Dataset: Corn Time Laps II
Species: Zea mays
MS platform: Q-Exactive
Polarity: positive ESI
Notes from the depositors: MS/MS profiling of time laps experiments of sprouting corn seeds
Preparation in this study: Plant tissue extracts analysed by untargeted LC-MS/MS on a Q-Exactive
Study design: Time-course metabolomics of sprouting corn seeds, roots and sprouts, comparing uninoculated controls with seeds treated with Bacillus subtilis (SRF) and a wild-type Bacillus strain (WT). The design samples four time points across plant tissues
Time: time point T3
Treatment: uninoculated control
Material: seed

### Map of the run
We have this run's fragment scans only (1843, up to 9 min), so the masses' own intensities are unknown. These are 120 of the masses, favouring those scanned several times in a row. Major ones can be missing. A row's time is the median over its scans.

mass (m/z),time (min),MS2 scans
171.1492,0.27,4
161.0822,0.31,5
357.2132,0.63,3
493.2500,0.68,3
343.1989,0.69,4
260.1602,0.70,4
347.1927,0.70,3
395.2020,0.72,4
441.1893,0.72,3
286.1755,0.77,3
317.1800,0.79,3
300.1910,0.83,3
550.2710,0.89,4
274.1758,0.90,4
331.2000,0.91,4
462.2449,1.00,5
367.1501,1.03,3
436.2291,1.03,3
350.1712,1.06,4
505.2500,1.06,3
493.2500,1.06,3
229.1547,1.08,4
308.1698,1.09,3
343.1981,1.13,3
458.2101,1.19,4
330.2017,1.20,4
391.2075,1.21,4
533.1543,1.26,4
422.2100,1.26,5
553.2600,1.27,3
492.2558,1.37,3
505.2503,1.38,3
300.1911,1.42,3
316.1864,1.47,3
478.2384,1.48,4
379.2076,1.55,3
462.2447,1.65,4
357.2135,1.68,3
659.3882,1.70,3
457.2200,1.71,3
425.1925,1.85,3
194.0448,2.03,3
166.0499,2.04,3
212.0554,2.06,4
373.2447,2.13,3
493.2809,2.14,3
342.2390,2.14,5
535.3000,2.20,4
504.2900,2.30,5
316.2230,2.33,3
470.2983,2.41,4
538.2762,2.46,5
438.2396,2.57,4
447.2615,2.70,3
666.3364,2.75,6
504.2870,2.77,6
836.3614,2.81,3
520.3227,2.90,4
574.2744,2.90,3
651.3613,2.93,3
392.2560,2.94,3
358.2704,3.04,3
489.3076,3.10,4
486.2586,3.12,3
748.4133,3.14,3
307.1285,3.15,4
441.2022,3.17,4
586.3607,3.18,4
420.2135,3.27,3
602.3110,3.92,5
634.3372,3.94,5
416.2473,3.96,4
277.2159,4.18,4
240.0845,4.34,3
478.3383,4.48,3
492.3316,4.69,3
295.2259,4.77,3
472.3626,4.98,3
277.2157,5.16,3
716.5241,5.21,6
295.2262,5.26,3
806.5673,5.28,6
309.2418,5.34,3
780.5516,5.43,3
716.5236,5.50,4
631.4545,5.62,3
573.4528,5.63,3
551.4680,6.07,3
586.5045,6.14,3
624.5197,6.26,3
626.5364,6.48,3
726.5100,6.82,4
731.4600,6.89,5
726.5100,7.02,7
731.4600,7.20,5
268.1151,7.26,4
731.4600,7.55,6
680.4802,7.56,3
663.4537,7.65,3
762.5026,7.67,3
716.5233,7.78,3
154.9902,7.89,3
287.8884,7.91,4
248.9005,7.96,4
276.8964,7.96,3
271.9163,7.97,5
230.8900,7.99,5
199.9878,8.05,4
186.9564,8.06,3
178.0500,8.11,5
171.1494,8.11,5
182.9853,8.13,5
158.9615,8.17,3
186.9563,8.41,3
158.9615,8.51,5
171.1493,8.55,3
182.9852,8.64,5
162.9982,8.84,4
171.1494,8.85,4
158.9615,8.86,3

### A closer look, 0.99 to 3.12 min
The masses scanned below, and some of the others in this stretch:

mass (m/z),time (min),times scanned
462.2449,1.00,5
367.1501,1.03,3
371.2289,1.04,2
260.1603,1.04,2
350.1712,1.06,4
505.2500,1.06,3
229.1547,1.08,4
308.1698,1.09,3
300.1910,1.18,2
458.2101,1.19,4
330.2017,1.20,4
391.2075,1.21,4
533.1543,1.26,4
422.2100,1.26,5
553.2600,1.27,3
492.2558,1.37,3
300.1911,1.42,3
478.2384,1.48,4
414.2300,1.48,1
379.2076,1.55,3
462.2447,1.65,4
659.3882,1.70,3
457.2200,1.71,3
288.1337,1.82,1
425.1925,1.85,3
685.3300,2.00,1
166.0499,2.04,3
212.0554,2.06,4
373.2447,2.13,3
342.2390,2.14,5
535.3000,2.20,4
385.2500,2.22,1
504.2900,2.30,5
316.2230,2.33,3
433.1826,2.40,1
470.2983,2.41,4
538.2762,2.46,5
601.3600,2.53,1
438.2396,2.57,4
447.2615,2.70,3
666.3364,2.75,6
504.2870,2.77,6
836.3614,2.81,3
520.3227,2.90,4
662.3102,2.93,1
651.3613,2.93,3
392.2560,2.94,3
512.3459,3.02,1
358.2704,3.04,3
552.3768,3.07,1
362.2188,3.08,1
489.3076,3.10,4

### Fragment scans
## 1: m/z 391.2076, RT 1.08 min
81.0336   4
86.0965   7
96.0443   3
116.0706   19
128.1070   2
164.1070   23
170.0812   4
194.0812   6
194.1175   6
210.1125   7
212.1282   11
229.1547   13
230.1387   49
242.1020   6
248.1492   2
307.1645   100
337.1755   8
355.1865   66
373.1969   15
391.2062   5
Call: Assigned product ions: 355.1865 C17H27N2O6+, 307.1645 C16H23N2O4+. C17H31N2O8+; most likely C17H30N2O8 as [M+H]+. No structure assigned. (p = 0.99). Class: Carboxylic acids and derivatives.
Chance of each structure for C17H30N2O8 [M+H]+:
CC(C)CC(NCC(=O)C(O)C(O)C(O)CO)C(=O)N1CCCC1C(=O)O (in silico) (15%)
not listed (85%)

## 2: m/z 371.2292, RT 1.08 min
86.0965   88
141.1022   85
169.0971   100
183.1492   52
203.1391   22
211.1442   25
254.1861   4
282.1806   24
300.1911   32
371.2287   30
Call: Fragments: 183.1492 C10H19N2O+, 169.0971 C8H13N2O2+, 141.1022 C7H13N2O+, 86.0965 C5H12N+. C17H31N4O5+; most likely C17H30N4O5 as [M+H]+. No structure assigned. (p = 1.00). Class: Polypeptides.
Chance of each structure for C17H30N4O5 [M+H]+:
CC(C)CC(NC(=O)C1CCCN1C(=O)C(C)N)C(=O)NC(C)C(=O)O (in silico) (16%)
not listed (84%)

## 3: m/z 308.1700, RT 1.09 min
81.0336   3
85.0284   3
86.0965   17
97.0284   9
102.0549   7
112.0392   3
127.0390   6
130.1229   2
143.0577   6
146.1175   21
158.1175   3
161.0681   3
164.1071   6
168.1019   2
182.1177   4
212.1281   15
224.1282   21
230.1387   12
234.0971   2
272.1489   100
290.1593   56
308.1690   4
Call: Assigned product ions: 290.1593 C13H24NO6+, 272.1489 C13H22NO5+, 224.1282 C12H18NO3+, 146.1175 C7H16NO2+. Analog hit: a known compound | CC(C)CC(NC(C=O)C(O)C(O)C(O)CO)C(=O)O | [M+H]+ | delta +14.0157 | +CH2. Ion C13H26NO7+, neutral C13H25NO7. Suggests one more CH2 (methylated form or homolog). The link is tentative.

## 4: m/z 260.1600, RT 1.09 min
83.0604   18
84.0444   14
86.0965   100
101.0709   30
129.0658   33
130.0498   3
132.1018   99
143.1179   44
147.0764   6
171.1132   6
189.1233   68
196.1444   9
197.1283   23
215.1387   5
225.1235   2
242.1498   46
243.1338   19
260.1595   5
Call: Fragment formulas: 189.1233 C8H17N2O3+, 132.1018 C6H14NO2+, 86.0965 C5H12N+. C11H22N3O4+; most likely C11H21N3O4 as [M+H]+. No structure assigned. (p = 0.97). Class: Polypeptides.
Chance of each structure for C11H21N3O4 [M+H]+:
Ala-Gly-Leu, CC(C)CC(NC(=O)CNC(=O)C(C)N)C(=O)O (26%)
Ala-Gly-Ile, CCC(C)C(NC(=O)CNC(=O)C(C)N)C(=O)O (7%)
not listed (67%)

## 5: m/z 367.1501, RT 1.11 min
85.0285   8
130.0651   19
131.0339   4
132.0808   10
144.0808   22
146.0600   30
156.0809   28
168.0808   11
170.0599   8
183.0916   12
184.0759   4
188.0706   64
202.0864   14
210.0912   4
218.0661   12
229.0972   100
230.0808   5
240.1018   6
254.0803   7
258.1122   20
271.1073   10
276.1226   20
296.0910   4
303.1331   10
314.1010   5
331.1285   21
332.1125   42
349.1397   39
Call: Peaks explained: 229.0972 C13H13N2O2+, 188.0706 C11H10NO2+. [M+H]+ of C17H22N2O7. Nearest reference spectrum 1-beta-D-Glucopyranosyl-L-tryptophan, C(O)C1OC(n2cc(CC(N)C(=O)O)c3ccccc32)C(O)C(O)C1O; the fit is partial, so an isomer is as likely. (Nucleosides, nucleotides, and analogues > Nucleoside and nucleotide analogues)

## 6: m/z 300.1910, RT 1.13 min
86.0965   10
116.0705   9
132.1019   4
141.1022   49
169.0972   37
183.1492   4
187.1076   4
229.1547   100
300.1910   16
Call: Fragments: 229.1547 C11H21N2O3+, 169.0972 C8H13N2O2+, 141.1022 C7H13N2O+, 86.0965 C5H12N+. The ion is C14H26N3O4+. (p = 1.00)

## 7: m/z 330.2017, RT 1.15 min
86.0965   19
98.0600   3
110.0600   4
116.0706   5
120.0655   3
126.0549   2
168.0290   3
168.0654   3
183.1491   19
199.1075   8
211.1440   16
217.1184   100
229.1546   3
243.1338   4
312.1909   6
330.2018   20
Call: Peaks explained: 312.1909 C15H26N3O4+, 217.1184 C9H17N2O4+, 211.1440 C11H19N2O2+, 199.1075 C9H15N2O3+, 183.1491 C10H19N2O+, 86.0965 C5H12N+. C15H28N3O5+; most likely C15H27N3O5 as [M+H]+. No structure assigned. (p = 0.79).
Chance of each structure for C15H27N3O5 [M+H]+:
Ile-Pro-Thr, CCC(C)C(N)C(=O)N1CCCC1C(=O)NC(C(=O)O)C(C)O (20%)
Leu-Pro-Thr, CC(C)CC(N)C(=O)N1CCCC1C(=O)NC(C(=O)O)C(C)O (5%)
not listed (75%)

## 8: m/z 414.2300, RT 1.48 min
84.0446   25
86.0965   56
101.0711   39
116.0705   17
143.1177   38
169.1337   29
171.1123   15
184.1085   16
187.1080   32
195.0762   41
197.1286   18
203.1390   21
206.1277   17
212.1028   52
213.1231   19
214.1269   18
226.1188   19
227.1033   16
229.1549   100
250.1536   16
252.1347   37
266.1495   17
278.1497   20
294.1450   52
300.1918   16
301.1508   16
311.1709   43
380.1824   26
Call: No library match. Formula: undetermined. Low-mass fragments fit 116.0705 C5H10NO2+, 101.0711 C4H9N2O+, 86.0965 C5H12N+, 84.0446 C4H6NO+. Often a marker: 86.0965 (leucine or isoleucine immonium), 84.0446 (glutamate or glutamine fragment); isomers are possible.

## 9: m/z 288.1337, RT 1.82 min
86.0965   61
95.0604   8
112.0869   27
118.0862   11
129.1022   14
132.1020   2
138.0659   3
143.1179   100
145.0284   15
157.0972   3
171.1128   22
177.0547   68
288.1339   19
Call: Peaks explained: 177.0547 C10H9O3+, 145.0284 C9H5O2+, 129.1022 C6H13N2O+, 118.0862 C5H12NO2+, 112.0869 C5H10N3+, 86.0965 C5H12N+. Best ion formula, uncertain: C15H18N3O3+. (p = 0.51)

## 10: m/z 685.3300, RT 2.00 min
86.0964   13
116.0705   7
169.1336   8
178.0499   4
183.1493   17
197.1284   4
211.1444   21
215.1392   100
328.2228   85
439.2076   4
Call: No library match. Formula: undetermined. Low-mass fragments fit 116.0705 C5H10NO2+, 86.0964 C5H12N+.

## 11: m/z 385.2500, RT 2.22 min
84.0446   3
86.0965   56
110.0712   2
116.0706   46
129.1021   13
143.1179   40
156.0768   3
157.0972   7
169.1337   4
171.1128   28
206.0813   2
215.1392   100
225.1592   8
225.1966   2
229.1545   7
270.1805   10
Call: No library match. Formula candidates: C23H33N2O3+, score 0.22. Low-mass fragments fit 116.0706 C5H10NO2+, 86.0965 C5H12N+. Often a marker: 86.0965 (leucine or isoleucine immonium); isomers are possible.

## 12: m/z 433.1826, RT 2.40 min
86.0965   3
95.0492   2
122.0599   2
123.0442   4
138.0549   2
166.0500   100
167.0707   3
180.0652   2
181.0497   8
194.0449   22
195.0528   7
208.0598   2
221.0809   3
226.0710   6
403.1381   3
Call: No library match. Formula: undetermined.

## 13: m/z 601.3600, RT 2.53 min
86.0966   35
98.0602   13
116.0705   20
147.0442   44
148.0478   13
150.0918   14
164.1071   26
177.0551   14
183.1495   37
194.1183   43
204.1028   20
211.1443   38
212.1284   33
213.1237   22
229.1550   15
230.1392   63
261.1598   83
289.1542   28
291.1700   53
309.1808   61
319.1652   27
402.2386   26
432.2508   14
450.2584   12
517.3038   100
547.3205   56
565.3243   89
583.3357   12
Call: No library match. Formula: undetermined. Low-mass fragments fit 150.0918 C9H12NO+, 116.0705 C5H10NO2+, 98.0602 C5H8NO+, 86.0966 C5H12N+. Often a marker: 86.0966 (leucine or isoleucine immonium); isomers are possible.

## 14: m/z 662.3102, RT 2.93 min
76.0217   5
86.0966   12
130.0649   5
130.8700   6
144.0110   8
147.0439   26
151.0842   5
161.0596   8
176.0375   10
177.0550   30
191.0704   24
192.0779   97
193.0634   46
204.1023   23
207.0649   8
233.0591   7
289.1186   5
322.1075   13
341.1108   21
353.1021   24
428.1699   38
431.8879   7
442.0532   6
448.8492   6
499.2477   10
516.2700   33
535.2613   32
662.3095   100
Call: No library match. Formula: undetermined. Low-mass fragments fit 130.0649 C9H8N+, 86.0966 C5H12N+.

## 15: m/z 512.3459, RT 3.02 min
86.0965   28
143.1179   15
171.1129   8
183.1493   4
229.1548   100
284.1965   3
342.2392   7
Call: C25H46N5O6+; most likely C25H45N5O6 as [M+H]+. No structure assigned. (p = 0.99)

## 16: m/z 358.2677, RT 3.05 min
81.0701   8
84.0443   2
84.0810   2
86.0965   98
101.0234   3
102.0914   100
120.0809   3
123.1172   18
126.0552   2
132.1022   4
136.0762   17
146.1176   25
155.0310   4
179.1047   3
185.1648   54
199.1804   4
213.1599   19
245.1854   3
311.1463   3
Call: Assigned ions: 213.1599 C11H21N2O2+, 185.1648 C10H21N2O+, 146.1176 C7H16NO2+, 123.1172 C9H15+, 102.0914 C5H12NO+, 86.0965 C5H12N+. C18H36N3O4+; most likely C18H35N3O4 as [M+H]+. No structure assigned. (p = 0.98) Class: Polypeptides.

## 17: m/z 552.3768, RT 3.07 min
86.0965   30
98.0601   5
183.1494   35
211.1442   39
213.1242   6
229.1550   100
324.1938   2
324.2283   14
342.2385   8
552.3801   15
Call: Assigned product ions: 229.1550 C11H21N2O3+, 211.1442 C11H19N2O2+, 183.1494 C10H19N2O+. C28H50N5O6+; most likely C28H49N5O6 as [M+H]+. No structure assigned. (p = 1.00). Class: Carboxylic acids and derivatives.
Chance of each structure for C28H49N5O6 [M+H]+:
CC(C)CC(N)C(=O)N1CCCC1C(=O)NC(CC(C)C)C(=O)N1CCCC1C(=O)NC(CC(C)C)C(=O)O (33%)
CCC(C)C(N)C(=O)N1CCCC1C(=O)NC(C(=O)N1CCCC1C(=O)NC(C(=O)O)C(C)CC)C(C)CC (in silico) (10%)
not listed (57%)

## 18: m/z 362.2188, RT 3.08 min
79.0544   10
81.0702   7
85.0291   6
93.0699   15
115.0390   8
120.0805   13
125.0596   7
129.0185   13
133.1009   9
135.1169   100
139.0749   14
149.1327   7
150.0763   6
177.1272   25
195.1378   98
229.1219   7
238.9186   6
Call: Peaks explained: 195.1378 C12H19O2+, 177.1272 C12H17O+, 139.0749 C8H11O2+, 135.1169 C10H15+, 129.0185 C5H5O4+, 93.0699 C7H9+. Best ion formula, uncertain: C17H32NO7+. (p = 0.72)

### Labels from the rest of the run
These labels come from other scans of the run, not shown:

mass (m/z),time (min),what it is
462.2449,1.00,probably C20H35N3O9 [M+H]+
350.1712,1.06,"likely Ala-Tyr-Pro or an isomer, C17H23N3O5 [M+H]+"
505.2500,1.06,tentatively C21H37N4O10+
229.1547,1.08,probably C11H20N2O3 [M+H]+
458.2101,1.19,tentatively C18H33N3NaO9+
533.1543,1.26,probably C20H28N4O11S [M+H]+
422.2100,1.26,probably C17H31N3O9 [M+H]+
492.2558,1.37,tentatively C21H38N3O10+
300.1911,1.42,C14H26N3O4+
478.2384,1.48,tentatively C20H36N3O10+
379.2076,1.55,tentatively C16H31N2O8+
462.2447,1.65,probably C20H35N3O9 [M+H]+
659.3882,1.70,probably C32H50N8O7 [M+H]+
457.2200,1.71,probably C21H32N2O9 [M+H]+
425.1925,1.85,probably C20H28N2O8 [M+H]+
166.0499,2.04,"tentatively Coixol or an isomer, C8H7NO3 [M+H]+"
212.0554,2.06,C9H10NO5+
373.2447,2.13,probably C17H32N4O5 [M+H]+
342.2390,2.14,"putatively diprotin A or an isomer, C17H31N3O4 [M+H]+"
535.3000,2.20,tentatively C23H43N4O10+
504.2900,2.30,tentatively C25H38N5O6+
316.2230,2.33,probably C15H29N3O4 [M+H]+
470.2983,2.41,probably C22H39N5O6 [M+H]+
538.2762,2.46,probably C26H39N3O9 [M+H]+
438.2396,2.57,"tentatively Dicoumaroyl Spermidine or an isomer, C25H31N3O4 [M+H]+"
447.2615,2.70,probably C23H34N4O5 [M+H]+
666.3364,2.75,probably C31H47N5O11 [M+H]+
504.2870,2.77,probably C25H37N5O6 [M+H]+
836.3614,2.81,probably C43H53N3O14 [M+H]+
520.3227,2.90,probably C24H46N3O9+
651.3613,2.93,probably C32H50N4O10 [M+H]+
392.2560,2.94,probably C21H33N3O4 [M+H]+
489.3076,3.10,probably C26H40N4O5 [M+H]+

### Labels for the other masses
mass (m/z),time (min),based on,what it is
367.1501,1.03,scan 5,"tentatively 1-beta-D-Glucopyranosyl-L-tryptophan or an isomer, C17H22N2O7 [M+H]+"
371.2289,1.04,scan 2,probably C17H30N4O5 [M+H]+
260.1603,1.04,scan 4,probably C11H21N3O4 [M+H]+
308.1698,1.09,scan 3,probably C13H25NO7 [M+H]+
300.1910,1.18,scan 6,C14H26N3O4+
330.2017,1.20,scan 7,probably C15H27N3O5 [M+H]+
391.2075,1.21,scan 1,probably C17H30N2O8 [M+H]+
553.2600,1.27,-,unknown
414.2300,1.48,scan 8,unknown
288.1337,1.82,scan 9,tentatively C15H18N3O3+
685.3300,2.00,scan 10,unknown
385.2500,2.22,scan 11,unknown
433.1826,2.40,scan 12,unknown
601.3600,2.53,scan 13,unknown
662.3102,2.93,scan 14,unknown
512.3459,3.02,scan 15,probably C25H45N5O6 [M+H]+
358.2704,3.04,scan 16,probably C18H35N3O4 [M+H]+
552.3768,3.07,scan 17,probably C28H49N5O6 [M+H]+
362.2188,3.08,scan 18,tentatively C17H32NO7+